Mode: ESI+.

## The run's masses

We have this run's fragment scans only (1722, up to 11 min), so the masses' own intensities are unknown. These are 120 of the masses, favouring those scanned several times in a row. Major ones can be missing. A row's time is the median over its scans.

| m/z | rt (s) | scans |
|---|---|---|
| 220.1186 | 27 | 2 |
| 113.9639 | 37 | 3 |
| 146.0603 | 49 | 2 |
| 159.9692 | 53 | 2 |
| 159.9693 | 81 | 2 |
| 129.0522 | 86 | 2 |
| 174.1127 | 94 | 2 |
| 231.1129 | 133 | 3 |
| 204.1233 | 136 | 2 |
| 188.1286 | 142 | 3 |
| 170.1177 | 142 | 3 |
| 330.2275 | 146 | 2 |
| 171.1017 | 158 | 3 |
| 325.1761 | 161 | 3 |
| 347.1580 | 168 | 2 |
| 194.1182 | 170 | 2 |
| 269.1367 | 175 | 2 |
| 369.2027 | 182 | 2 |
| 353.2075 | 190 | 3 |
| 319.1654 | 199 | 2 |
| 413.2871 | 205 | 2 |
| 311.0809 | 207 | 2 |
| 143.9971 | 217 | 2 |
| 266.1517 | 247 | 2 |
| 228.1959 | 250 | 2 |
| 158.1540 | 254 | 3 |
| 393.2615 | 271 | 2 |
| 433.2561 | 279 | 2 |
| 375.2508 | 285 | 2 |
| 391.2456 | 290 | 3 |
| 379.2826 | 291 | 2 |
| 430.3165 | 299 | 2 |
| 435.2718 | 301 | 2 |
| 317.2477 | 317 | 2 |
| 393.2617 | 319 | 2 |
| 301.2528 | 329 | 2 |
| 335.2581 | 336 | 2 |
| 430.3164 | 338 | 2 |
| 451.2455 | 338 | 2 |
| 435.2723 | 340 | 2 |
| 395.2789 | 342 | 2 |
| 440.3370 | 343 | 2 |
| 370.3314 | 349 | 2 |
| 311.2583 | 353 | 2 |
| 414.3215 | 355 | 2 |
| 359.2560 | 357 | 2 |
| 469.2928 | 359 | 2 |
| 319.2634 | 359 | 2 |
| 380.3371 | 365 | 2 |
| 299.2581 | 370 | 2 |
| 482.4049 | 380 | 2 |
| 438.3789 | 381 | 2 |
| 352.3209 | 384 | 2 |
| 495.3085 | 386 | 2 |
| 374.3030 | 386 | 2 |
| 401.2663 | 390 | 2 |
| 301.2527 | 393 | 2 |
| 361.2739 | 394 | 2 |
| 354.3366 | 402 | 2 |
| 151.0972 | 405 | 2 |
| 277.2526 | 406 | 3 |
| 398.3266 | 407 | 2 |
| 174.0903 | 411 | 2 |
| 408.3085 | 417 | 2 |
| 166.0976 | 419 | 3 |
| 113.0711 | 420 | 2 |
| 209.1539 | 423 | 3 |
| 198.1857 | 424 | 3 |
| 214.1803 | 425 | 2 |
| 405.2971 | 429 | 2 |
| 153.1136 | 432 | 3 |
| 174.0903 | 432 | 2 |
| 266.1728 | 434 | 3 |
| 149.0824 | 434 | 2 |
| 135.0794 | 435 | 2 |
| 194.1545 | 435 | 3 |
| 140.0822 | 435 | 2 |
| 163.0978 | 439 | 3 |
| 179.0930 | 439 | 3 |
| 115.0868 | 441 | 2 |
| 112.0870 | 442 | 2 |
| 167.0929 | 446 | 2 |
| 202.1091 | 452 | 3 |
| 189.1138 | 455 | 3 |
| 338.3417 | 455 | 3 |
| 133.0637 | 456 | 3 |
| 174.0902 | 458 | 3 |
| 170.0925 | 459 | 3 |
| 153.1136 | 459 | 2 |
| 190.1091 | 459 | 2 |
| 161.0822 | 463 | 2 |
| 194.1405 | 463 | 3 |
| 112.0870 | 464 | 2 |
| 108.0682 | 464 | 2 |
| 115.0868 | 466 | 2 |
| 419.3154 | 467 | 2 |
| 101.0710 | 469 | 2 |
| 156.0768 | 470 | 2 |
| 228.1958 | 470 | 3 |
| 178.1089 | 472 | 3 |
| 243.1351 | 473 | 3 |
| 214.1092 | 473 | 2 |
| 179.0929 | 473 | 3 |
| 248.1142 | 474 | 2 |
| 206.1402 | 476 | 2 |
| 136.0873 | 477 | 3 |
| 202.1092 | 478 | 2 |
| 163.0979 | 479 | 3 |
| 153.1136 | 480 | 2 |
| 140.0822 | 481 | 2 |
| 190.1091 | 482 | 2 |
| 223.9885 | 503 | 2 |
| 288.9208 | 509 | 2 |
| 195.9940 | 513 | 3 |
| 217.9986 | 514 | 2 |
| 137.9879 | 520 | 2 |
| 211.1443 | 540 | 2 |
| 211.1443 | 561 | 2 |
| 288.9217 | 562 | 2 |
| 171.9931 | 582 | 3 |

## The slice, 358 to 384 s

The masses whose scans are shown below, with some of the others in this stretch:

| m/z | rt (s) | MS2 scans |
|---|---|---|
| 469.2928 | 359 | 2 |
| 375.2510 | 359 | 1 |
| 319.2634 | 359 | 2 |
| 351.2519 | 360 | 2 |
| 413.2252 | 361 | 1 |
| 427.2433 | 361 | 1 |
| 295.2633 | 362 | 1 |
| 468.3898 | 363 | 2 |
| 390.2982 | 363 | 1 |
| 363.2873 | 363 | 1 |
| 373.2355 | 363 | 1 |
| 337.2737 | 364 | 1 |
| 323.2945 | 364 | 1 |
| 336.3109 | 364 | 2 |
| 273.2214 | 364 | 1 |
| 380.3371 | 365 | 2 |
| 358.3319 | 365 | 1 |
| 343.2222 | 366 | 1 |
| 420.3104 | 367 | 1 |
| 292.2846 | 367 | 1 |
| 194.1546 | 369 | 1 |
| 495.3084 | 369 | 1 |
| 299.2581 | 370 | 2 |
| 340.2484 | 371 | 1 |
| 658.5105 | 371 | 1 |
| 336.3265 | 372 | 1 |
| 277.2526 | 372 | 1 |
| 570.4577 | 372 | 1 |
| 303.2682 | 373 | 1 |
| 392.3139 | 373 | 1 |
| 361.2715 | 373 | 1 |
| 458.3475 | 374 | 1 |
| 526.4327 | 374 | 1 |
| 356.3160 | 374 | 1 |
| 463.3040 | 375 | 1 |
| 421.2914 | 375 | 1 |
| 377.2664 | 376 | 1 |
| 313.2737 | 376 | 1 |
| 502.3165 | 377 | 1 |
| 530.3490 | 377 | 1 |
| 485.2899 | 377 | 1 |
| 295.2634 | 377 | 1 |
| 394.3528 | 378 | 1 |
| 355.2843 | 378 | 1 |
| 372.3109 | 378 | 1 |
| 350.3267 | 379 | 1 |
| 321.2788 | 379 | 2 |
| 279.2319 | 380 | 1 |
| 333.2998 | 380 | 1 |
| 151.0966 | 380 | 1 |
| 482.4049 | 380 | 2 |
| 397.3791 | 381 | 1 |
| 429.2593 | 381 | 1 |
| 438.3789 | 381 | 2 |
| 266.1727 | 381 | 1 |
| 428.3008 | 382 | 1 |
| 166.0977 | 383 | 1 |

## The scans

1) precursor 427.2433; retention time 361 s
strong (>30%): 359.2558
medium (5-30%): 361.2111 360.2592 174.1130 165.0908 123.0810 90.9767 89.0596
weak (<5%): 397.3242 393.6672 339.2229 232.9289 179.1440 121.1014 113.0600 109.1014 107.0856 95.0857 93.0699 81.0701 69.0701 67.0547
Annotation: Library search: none. No confident formula. Low-mass fragments fit 174.1130 C8H16NO3+, 123.0810 C8H11O+, 89.0596 C4H9O2+.

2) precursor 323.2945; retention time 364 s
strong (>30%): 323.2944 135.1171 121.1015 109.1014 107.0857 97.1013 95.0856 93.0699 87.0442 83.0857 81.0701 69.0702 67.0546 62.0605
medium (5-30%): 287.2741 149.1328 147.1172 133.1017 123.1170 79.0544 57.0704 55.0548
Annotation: Composition C21H39O2+; not identified further. Confidence 1.00. Likely class: Fatty Acyls.
Peak assignments: 55.0548: C4H7+; 57.0704: C4H9+; 67.0546: C5H7+; 69.0702: C5H9+; 79.0544: C6H7+; 81.0701: C6H9+; 83.0857: C6H11+; 87.0442: C4H7O2+; 93.0699: C7H9+; 95.0856: C7H11+; 97.1013: C7H13+; 107.0857: C8H11+; 109.1014: C8H13+; 121.1015: C9H13+; 123.1170: C9H15+; 133.1017: C10H13+; 135.1171: C10H15+ (loss of C11H24O2); 147.1172: C11H15+; 149.1328: C11H17+ (loss of C10H22O2); 287.2741: C21H35+ (loss of 2 H2O); 323.2944: C21H39O2+ (precursor)

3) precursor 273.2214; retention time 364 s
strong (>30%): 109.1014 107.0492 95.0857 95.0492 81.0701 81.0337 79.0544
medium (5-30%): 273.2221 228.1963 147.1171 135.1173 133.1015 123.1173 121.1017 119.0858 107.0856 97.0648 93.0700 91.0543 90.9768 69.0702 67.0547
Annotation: Composition C19H29O+; not identified further. Confidence 1.00.
Peak assignments: 67.0547: C5H7+; 69.0702: C5H9+; 79.0544: C6H7+ (loss of C13H22O); 81.0337: C5H5O+ (loss of C14H24); 81.0701: C6H9+ (loss of C13H20O); 91.0543: C7H7+ (loss of C12H22O); 93.0700: C7H9+ (loss of C12H20O); 95.0492: C6H7O+ (loss of C13H22); 95.0857: C7H11+ (loss of C12H18O); 97.0648: C6H9O+ (loss of C13H20); 107.0492: C7H7O+ (loss of C12H22); 107.0856: C8H11+ (loss of C11H18O); 109.1014: C8H13+ (loss of C11H16O); 119.0858: C9H11+ (loss of C10H18O); 121.1017: C9H13+ (loss of C10H16O); 123.1173: C9H15+ (loss of C10H14O); 133.1015: C10H13+ (loss of C9H16O); 135.1173: C10H15+ (loss of C9H14O); 147.1171: C11H15+ (loss of C8H14O); 273.2221: C19H29O+ (precursor)

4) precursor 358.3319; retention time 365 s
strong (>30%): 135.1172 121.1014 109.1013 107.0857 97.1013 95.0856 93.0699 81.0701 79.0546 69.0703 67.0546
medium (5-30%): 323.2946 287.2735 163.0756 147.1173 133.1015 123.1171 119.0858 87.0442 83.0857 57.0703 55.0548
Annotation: Composition C21H44NO3+; not identified further. Confidence 0.92.
Peak assignments: 55.0548: C4H7+; 57.0703: C4H9+; 67.0546: C5H7+; 69.0703: C5H9+; 79.0546: C6H7+; 81.0701: C6H9+; 83.0857: C6H11+; 87.0442: C4H7O2+; 93.0699: C7H9+; 95.0856: C7H11+; 97.1013: C7H13+; 107.0857: C8H11+; 109.1013: C8H13+; 119.0858: C9H11+; 121.1014: C9H13+; 123.1171: C9H15+; 133.1015: C10H13+; 135.1172: C10H15+; 147.1173: C11H15+; 287.2735: C21H35+; 323.2946: C21H39O2+ (loss of H2O + NH3)

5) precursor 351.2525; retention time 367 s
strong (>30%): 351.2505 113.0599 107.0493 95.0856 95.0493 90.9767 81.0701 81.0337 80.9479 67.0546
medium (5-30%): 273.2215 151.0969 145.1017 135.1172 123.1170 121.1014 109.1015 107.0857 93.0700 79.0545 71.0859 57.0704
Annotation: C21H35O4+; most likely C21H34O4 as [M+H]+. No structure assigned. Another ion of the same compound would help confirm this. Confidence 0.81.
Peak assignments: 57.0704: C4H9+; 67.0546: C5H7+; 71.0859: C5H11+; 79.0545: C6H7+; 81.0337: C5H5O+; 81.0701: C6H9+; 93.0700: C7H9+; 95.0493: C6H7O+; 95.0856: C7H11+; 107.0493: C7H7O+; 107.0857: C8H11+; 109.1015: C8H13+; 113.0599: C6H9O2+; 121.1014: C9H13+; 123.1170: C9H15+; 135.1172: C10H15+; 145.1017: C11H13+; 151.0969: C6H15O4+; 273.2215: C19H29O+ (loss of C2H6O3); 351.2505: C21H35O4+ (precursor)

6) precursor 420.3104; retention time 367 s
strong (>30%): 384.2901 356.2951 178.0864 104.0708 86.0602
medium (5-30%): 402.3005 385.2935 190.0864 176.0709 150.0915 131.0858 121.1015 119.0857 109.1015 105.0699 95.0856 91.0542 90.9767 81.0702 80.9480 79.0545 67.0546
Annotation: Composition C25H42NO4+; not identified further. Confidence 0.96.
Peak assignments: 67.0546: C5H7+; 79.0545: C6H7+; 81.0702: C6H9+; 86.0602: C4H8NO+; 91.0542: C7H7+; 95.0856: C7H11+; 104.0708: C4H10NO2+; 105.0699: C8H9+; 109.1015: C8H13+; 119.0857: C9H11+; 121.1015: C9H13+; 131.0858: C10H11+; 150.0915: C9H12NO+; 176.0709: C10H10NO2+; 178.0864: C10H12NO2+; 190.0864: C11H12NO2+; 356.2951: C24H38NO+ (loss of CH2O2 + H2O); 384.2901: C25H38NO2+ (loss of 2 H2O); 402.3005: C25H40NO3+ (loss of H2O)

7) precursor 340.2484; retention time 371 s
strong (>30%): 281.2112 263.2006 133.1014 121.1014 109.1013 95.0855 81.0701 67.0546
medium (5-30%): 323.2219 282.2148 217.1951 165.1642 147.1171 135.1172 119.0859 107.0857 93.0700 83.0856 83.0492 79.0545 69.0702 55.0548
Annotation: C19H34NO4+; most likely C19H30O4 as [M+NH4]+. No structure assigned. Confidence 0.99.
Peak assignments: 55.0548: C4H7+; 67.0546: C5H7+; 69.0702: C5H9+; 79.0545: C6H7+; 81.0701: C6H9+; 83.0492: C5H7O+; 83.0856: C6H11+; 93.0700: C7H9+; 95.0855: C7H11+; 107.0857: C8H11+; 109.1013: C8H13+; 119.0859: C9H11+; 121.1014: C9H13+; 133.1014: C10H13+; 135.1172: C10H15+; 147.1171: C11H15+ (loss of C8H19NO4); 165.1642: C12H21+ (loss of C7H13NO4); 217.1951: C16H25+ (loss of C3H9NO4); 263.2006: C17H27O2+ (loss of C2H7NO2); 281.2112: C17H29O3+ (loss of C2H5NO); 323.2219: C19H31O4+ (loss of NH3)

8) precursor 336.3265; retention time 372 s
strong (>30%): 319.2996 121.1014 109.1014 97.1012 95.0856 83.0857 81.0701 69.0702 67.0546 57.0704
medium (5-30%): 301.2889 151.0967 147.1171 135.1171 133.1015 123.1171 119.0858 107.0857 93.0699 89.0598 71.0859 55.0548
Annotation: C22H42NO+; most likely C22H41NO as [M+H]+. No structure assigned. Confidence 0.92.
Peak assignments: 55.0548: C4H7+; 57.0704: C4H9+; 67.0546: C5H7+; 69.0702: C5H9+; 71.0859: C5H11+; 81.0701: C6H9+; 83.0857: C6H11+; 93.0699: C7H9+; 95.0856: C7H11+; 97.1012: C7H13+; 107.0857: C8H11+; 109.1014: C8H13+; 119.0858: C9H11+; 121.1014: C9H13+; 123.1171: C9H15+; 133.1015: C10H13+; 135.1171: C10H15+; 147.1171: C11H15+; 301.2889: C22H37+ (loss of H2O + NH3); 319.2996: C22H39O+ (loss of NH3)

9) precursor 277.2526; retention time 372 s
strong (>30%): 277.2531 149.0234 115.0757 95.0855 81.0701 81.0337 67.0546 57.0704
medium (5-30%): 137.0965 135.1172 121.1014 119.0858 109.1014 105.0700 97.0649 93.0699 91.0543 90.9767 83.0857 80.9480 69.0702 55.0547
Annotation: Composition C19H33O+; not identified further. Confidence 0.99.
Peak assignments: 55.0547: C4H7+; 57.0704: C4H9+; 67.0546: C5H7+; 69.0702: C5H9+; 81.0337: C5H5O+ (loss of C14H28); 81.0701: C6H9+ (loss of C13H24O); 83.0857: C6H11+ (loss of C13H22O); 91.0543: C7H7+ (loss of C12H26O); 93.0699: C7H9+ (loss of C12H24O); 95.0855: C7H11+ (loss of C12H22O); 97.0649: C6H9O+ (loss of C13H24); 105.0700: C8H9+ (loss of C11H24O); 109.1014: C8H13+ (loss of C11H20O); 119.0858: C9H11+ (loss of C10H22O); 121.1014: C9H13+ (loss of C10H20O); 135.1172: C10H15+ (loss of C9H18O); 137.0965: C9H13O+ (loss of C10H20); 277.2531: C19H33O+ (precursor)

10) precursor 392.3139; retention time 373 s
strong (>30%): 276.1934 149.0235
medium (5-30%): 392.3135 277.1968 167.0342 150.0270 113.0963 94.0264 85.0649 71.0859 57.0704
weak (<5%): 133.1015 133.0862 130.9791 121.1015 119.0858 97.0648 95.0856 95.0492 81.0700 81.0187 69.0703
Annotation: Tentative composition C24H42NO3+. Confidence 0.73.
Peak assignments: 57.0704: C4H9+; 71.0859: C5H11+; 81.0700: C6H9+; 85.0649: C5H9O+; 97.0648: C6H9O+; 113.0963: C7H13O+; 149.0235: C8H5O3+; 392.3135: C24H42NO3+ (precursor)

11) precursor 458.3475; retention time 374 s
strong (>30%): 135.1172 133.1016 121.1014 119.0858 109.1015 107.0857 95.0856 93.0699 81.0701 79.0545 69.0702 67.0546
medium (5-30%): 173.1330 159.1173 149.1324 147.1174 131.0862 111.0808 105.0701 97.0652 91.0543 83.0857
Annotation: C25H48NO6+; most likely C25H44O6 as [M+NH4]+. No structure assigned. Confidence 0.97.
Peak assignments: 67.0546: C5H7+; 69.0702: C5H9+; 79.0545: C6H7+; 81.0701: C6H9+; 83.0857: C6H11+; 91.0543: C7H7+; 93.0699: C7H9+; 95.0856: C7H11+; 97.0652: C6H9O+; 105.0701: C8H9+; 107.0857: C8H11+; 109.1015: C8H13+; 111.0808: C7H11O+; 119.0858: C9H11+; 121.1014: C9H13+; 131.0862: C10H11+; 133.1016: C10H13+; 135.1172: C10H15+; 147.1174: C11H15+; 149.1324: C11H17+; 159.1173: C12H15+; 173.1330: C13H17+

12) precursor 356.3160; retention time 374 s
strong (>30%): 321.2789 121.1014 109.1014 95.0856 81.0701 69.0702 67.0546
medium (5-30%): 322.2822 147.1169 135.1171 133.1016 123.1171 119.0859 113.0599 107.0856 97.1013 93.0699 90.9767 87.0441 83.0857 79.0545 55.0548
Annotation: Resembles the [M+NH4]+ spectrum of MG 18:2 (m/z 372.3108); the precursor differs by -O. Likely C21H38O3, observed as [M+NH4]+. Treat the relationship as a lead only.
Peak assignments: 67.0546: C5H7+; 69.0702: C5H9+; 79.0545: C6H7+; 81.0701: C6H9+; 83.0857: C6H11+; 93.0699: C7H9+; 95.0856: C7H11+; 97.1013: C7H13+; 107.0856: C8H11+; 109.1014: C8H13+; 119.0859: C9H11+; 121.1014: C9H13+; 123.1171: C9H15+; 133.1016: C10H13+; 135.1171: C10H15+; 147.1169: C11H15+; 321.2789: C21H37O2+ (loss of H2O + NH3)

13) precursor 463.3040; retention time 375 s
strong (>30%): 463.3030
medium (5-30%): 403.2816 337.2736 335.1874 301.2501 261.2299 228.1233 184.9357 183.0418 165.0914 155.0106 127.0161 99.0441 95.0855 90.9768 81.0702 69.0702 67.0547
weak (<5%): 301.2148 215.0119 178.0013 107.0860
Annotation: Comes out with scan 11, and together they fit one molecule, C25H44O6, as [M+NH4]+ there and [M+Na]+ here. So this ion is probably C25H44NaO6+.
Peak assignments: 67.0547: C5H7+; 69.0702: C5H9+; 81.0702: C6H9+; 95.0855: C7H11+; 99.0441: C5H7O2+; 107.0860: C8H11+; 165.0914: C10H13O2+; 301.2148: C18H30NaO2+ (loss of C7H14O4); 301.2501: C19H34NaO+ (loss of C6H10O5); 337.2736: C21H37O3+ (loss of C4H7NaO3); 403.2816: C23H40NaO4+ (loss of C2H4O2); 463.3030: C25H44NaO6+ (precursor)

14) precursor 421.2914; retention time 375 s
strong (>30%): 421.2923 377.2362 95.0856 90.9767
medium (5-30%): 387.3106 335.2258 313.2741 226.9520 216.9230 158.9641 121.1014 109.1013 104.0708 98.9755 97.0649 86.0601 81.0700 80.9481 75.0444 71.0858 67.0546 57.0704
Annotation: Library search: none. No confident formula. Low-mass fragments fit 121.1014 C9H13+, 109.1013 C8H13+, 104.0708 C4H10NO2+, 97.0649 C6H9O+, 95.0856 C7H11+, 86.0601 C4H8NO+, 81.0700 C6H9+, 75.0444 C3H7O2+, 71.0858 C5H11+, 67.0546 C5H7+, 57.0704 C4H9+.

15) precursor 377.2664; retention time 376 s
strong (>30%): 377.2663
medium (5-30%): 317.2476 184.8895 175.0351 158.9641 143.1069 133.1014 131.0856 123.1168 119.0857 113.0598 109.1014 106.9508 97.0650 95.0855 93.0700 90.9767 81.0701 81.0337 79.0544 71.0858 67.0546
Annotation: Tentative composition C21H38NaO4+. Another ion of the same compound would help confirm this. Confidence 0.77.
Peak assignments: 67.0546: C5H7+; 71.0858: C5H11+; 79.0544: C6H7+; 81.0337: C5H5O+; 81.0701: C6H9+; 93.0700: C7H9+; 95.0855: C7H11+; 97.0650: C6H9O+; 109.1014: C8H13+; 113.0598: C6H9O2+; 119.0857: C9H11+; 123.1168: C9H15+; 131.0856: C10H11+; 133.1014: C10H13+; 143.1069: C8H15O2+; 317.2476: C21H33O2+; 377.2663: C21H38NaO4+ (precursor)

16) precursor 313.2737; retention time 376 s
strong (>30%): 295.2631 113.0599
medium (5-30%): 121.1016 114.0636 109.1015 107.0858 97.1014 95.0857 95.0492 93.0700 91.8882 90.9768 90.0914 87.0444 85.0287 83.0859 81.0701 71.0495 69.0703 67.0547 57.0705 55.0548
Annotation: Composition C19H37O3+; not identified further. Confidence 0.99.
Peak assignments: 55.0548: C4H7+; 57.0705: C4H9+; 67.0547: C5H7+; 69.0703: C5H9+; 71.0495: C4H7O+; 81.0701: C6H9+; 83.0859: C6H11+; 85.0287: C4H5O2+; 87.0444: C4H7O2+; 93.0700: C7H9+; 95.0492: C6H7O+; 95.0857: C7H11+; 97.1014: C7H13+; 107.0858: C8H11+; 109.1015: C8H13+; 113.0599: C6H9O2+; 121.1016: C9H13+; 295.2631: C19H35O2+ (loss of H2O)

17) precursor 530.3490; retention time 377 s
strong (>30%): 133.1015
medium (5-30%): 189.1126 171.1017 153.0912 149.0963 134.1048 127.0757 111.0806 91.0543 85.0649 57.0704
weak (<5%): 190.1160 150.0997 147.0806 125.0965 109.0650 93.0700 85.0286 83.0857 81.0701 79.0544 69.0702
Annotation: C31H48NO6+; most likely C31H44O6 as [M+NH4]+. No structure assigned. Confidence 0.89. Likely class: Benzene and substituted derivatives.
Peak assignments: 57.0704: C4H9+; 85.0649: C5H9O+; 91.0543: C7H7+; 111.0806: C7H11O+; 127.0757: C7H11O2+; 133.1015: C10H13+; 149.0963: C10H13O+; 153.0912: C9H13O2+; 171.1017: C9H15O3+; 189.1126: C9H17O4+

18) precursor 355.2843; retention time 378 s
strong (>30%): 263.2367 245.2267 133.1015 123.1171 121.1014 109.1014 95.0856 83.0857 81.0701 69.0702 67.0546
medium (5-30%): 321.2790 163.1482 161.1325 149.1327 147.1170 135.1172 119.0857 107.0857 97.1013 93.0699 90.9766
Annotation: Composition C21H39O4+; not identified further. Confidence 1.00.
Peak assignments: 67.0546: C5H7+; 69.0702: C5H9+; 81.0701: C6H9+; 83.0857: C6H11+; 93.0699: C7H9+; 95.0856: C7H11+; 97.1013: C7H13+; 107.0857: C8H11+; 109.1014: C8H13+; 119.0857: C9H11+; 121.1014: C9H13+; 123.1171: C9H15+; 133.1015: C10H13+; 135.1172: C10H15+; 147.1170: C11H15+; 149.1327: C11H17+; 161.1325: C12H17+; 163.1482: C12H19+ (loss of C9H20O4); 245.2267: C18H29+; 263.2367: C18H31O+ (loss of C3H8O3)

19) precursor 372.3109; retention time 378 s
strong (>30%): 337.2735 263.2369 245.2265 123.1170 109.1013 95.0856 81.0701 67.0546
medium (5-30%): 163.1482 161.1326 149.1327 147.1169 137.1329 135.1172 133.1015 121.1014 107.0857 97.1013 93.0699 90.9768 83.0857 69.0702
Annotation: C21H38O4, [M+NH4]+: MG 18:2 or an isomer (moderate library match). The chain is known only by its carbons and double bonds. Compound class: monoacylglycerol.
Peak assignments: 81.0701: C6H9+; 83.0857: C6H11+; 93.0699: C7H9+; 95.0856: C7H11+; 97.1013: C7H13+; 107.0857: C8H11+; 109.1013: C8H13+; 121.1014: C9H13+; 123.1170: C9H15+; 133.1015: C10H13+; 135.1172: C10H15+; 137.1329: C10H17+; 147.1169: C11H15+; 149.1327: C11H17+; 161.1326: C12H17+; 163.1482: C12H19+; 245.2265: C18H29+; 263.2369: C18H31O+; 337.2735: C21H37O3+ (loss of H2O + NH3)

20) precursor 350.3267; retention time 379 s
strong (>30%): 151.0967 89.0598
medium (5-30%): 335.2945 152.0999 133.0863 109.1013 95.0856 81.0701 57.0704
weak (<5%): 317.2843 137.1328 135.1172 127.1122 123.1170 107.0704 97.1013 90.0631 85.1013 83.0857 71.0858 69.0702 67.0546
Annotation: Tentatively 2-[2-(2-tridecoxyethoxy)ethoxy]ethanol, CCCCCCCCCCCCCOCCOCCOCCO or a related isomer (C19H40O4, [M+NH4]+). Confidence 0.54. Likely class: Organooxygen compounds.
Peak assignments: 57.0704: C4H9+; 67.0546: C5H7+; 81.0701: C6H9+; 95.0856: C7H11+; 107.0704: C4H11O3+; 109.1013: C8H13+; 123.1170: C9H15+; 151.0967: C6H15O4+ (loss of C13H29N)

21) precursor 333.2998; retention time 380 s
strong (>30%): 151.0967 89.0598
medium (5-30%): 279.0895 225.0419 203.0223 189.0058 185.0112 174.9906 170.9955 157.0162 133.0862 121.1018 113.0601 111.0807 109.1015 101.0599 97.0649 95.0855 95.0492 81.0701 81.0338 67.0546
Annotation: Elutes with scan 20, and together they fit one molecule, C19H40O4, as [M+NH4]+ there and [M+H]+ here. That would make the ion C19H41O4+.
Peak assignments: 67.0546: C5H7+; 81.0338: C5H5O+; 81.0701: C6H9+; 95.0492: C6H7O+; 95.0855: C7H11+; 97.0649: C6H9O+; 101.0599: C5H9O2+; 109.1015: C8H13+; 111.0807: C7H11O+; 113.0601: C6H9O2+; 121.1018: C9H13+; 151.0967: C6H15O4+ (loss of C13H26)
Structure candidates for C19H40O4 [M+H]+, most likely first: 2-[2-(2-tridecoxyethoxy)ethoxy]ethanol, CCCCCCCCCCCCCOCCOCCOCCO, p=0.49; not listed, p=0.51

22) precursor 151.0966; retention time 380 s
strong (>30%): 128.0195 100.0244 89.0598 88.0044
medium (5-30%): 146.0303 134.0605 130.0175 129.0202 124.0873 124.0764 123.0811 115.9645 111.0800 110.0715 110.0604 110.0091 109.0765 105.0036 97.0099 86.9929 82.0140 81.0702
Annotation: [M+H]+ of C6H14O4; best candidate, uncertain: Triethylene glycol, OCCOCCOCCO. Much of the strong signal is not assigned to this ion.

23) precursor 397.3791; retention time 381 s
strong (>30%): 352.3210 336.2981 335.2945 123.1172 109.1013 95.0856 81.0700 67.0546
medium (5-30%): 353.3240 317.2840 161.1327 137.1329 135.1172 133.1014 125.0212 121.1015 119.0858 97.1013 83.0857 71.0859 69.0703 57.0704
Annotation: Tentative composition C24H49N2O2+. Another ion of the same compound would help confirm this. Confidence 0.70.
Peak assignments: 57.0704: C4H9+; 67.0546: C5H7+; 69.0703: C5H9+; 71.0859: C5H11+; 81.0700: C6H9+; 83.0857: C6H11+; 95.0856: C7H11+; 97.1013: C7H13+; 109.1013: C8H13+; 119.0858: C9H11+; 121.1015: C9H13+; 123.1172: C9H15+; 133.1014: C10H13+; 135.1172: C10H15+; 137.1329: C10H17+; 161.1327: C12H17+; 352.3210: C22H42NO2+ (loss of C2H7N)

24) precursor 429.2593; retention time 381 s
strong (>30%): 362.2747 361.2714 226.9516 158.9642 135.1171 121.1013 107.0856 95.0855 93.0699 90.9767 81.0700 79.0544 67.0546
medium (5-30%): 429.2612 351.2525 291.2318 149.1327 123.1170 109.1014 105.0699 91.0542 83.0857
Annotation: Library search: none. No confident formula. Low-mass fragments fit 149.1327 C11H17+, 135.1171 C10H15+, 123.1170 C9H15+, 121.1013 C9H13+, 109.1014 C8H13+, 107.0856 C8H11+, 105.0699 C8H9+, 95.0855 C7H11+, 93.0699 C7H9+, 91.0542 C7H7+, 83.0857 C6H11+, 81.0700 C6H9+, 79.0544 C6H7+, 67.0546 C5H7+. Possible markers: 91.0542 (benzyl or tropylium).

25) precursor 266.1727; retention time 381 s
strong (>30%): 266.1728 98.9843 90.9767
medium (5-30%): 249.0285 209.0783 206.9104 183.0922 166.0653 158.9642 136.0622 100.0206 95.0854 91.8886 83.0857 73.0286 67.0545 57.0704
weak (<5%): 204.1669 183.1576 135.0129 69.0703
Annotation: Composition C13H25NNaO3+; not identified further. Another ion of the same compound would help confirm this.

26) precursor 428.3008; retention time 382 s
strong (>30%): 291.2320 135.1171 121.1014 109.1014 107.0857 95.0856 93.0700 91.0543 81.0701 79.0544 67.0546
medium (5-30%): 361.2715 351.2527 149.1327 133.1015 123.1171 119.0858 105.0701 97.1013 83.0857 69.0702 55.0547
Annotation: C23H42NO6+; most likely C23H38O6 as [M+NH4]+. No structure assigned. Confidence 0.99.
Peak assignments: 55.0547: C4H7+; 67.0546: C5H7+; 69.0702: C5H9+; 79.0544: C6H7+; 81.0701: C6H9+; 83.0857: C6H11+; 91.0543: C7H7+; 93.0700: C7H9+; 95.0856: C7H11+; 97.1013: C7H13+; 105.0701: C8H9+; 107.0857: C8H11+; 109.1014: C8H13+; 119.0858: C9H11+; 121.1014: C9H13+; 123.1171: C9H15+; 133.1015: C10H13+; 135.1171: C10H15+; 149.1327: C11H17+; 291.2320: C19H31O2+ (loss of C4H11NO4); 351.2527: C21H35O4+ (loss of C2H7NO2)

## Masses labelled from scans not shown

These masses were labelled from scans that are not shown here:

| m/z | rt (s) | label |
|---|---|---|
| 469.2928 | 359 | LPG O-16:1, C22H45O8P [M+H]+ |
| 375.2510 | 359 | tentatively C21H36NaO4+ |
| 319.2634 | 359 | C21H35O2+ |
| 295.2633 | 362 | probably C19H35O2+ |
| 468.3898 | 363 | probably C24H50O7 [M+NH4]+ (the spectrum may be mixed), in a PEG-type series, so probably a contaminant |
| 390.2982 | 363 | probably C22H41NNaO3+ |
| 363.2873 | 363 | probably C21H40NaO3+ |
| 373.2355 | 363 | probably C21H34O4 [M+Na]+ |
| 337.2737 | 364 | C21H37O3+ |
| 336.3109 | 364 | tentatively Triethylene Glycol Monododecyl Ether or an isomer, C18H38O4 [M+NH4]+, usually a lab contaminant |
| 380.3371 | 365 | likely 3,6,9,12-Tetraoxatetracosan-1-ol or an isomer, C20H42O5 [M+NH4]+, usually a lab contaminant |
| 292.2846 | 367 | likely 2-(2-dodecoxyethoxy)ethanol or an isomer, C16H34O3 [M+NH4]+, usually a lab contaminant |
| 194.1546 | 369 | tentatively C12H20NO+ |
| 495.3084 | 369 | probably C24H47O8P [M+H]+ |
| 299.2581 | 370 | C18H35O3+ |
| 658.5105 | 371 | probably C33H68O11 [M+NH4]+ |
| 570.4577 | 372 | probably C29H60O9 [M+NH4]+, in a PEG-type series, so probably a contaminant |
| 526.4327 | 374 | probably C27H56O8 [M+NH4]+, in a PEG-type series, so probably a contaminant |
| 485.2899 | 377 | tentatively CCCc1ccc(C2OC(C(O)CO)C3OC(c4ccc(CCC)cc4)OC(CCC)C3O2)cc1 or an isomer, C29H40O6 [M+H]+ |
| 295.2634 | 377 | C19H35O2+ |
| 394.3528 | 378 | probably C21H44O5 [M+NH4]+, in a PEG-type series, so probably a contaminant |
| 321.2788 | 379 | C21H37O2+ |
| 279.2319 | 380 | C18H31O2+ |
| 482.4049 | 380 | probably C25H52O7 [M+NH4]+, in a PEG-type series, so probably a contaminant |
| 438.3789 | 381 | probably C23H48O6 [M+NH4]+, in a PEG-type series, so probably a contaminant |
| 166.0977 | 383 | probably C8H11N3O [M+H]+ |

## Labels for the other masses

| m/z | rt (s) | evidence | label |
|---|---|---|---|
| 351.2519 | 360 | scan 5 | probably C21H34O4 [M+H]+ |
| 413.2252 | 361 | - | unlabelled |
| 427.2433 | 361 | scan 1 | unlabelled |
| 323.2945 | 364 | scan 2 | C21H39O2+ |
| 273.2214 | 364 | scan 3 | C19H29O+ |
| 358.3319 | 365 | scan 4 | C21H44NO3+ |
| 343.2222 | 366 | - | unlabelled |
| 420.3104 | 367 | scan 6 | C25H42NO4+ |
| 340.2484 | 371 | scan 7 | probably C19H30O4 [M+NH4]+ |
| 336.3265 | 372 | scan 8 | probably C22H41NO [M+H]+ |
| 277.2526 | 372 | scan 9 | C19H33O+ |
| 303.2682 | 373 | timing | probably [M+H-2H2O]+ of the molecule that gives 356.3160 (C21H38O3) |
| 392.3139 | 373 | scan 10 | tentatively C24H42NO3+ |
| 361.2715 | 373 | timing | probably [M+Na]+ of the molecule that gives 356.3160 (C21H38O3) |
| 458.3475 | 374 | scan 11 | probably C25H44O6 [M+NH4]+ |
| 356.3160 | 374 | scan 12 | probably C21H38O3 [M+NH4]+ |
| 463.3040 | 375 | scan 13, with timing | probably [M+Na]+ of the molecule that gives 458.3475 (C25H44O6) |
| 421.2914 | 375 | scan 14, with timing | probably [M+2Na-H]+ of the molecule that gives 394.3528 (C21H44O5), in a PEG-type series, so probably a contaminant |
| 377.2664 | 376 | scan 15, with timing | probably [M+Na]+ of the molecule that gives 372.3109 (tentatively MG 18:2 or an isomer) |
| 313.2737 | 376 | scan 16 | C19H37O3+ |
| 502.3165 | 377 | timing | probably [M+NH4]+ of the molecule that gives 485.2899 (C29H40O6) |
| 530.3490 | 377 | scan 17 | probably C31H44O6 [M+NH4]+ |
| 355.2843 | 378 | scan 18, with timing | probably [M+H]+ of the molecule that gives 372.3109 (tentatively MG 18:2 or an isomer) |
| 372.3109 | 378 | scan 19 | tentatively MG 18:2 or an isomer, C21H38O4 [M+NH4]+ |
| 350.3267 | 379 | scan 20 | tentatively 2-[2-(2-tridecoxyethoxy)ethoxy]ethanol or an isomer, C19H40O4 [M+NH4]+, usually a lab contaminant |
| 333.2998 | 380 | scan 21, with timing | probably [M+H]+ of the molecule that gives 350.3267 (tentatively 2-[2-(2-tridecoxyethoxy)ethoxy]ethanol or an isomer), usually a lab contaminant |
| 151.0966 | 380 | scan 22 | tentatively Triethylene glycol, C6H14O4 [M+H]+ (the spectrum may be mixed), usually a lab contaminant |
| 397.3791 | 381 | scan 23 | tentatively C24H49N2O2+ |
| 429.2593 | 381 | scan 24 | unlabelled |
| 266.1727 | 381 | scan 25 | probably C13H25NNaO3+ |
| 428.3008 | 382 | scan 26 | probably C23H38O6 [M+NH4]+ |

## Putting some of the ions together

- At 374 s, 2 masses probably come from one molecule, C25H44O6: 458.3475 [M+NH4]+ and 463.3040 [M+Na]+.
- At 374 s, 3 masses probably come from one molecule, C21H38O3: 356.3160 [M+NH4]+, 361.2715 [M+Na]+ and 303.2682 [M+H-2H2O]+.
- At 377 s, 2 masses probably come from one molecule, tentatively CCCc1ccc(C2OC(C(O)CO)C3OC(c4ccc(CCC)cc4)OC(CCC)C3O2)cc1 or an isomer (C29H40O6): 485.2899 [M+H]+ and 502.3165 [M+NH4]+.
- At 378 s, 2 masses probably come from one molecule, C21H44O5, in a PEG-type series, so probably a contaminant: 394.3528 [M+NH4]+ and 421.2914 [M+2Na-H]+.
- At 378 s, 3 masses probably come from one molecule, tentatively MG 18:2 or an isomer (C21H38O4): 372.3109 [M+NH4]+, 355.2843 [M+H]+ and 377.2664 [M+Na]+.
- At 379 s, 2 masses probably come from one molecule, tentatively 2-[2-(2-tridecoxyethoxy)ethoxy]ethanol or an isomer (C19H40O4), usually a lab contaminant: 350.3267 [M+NH4]+ and 333.2998 [M+H]+.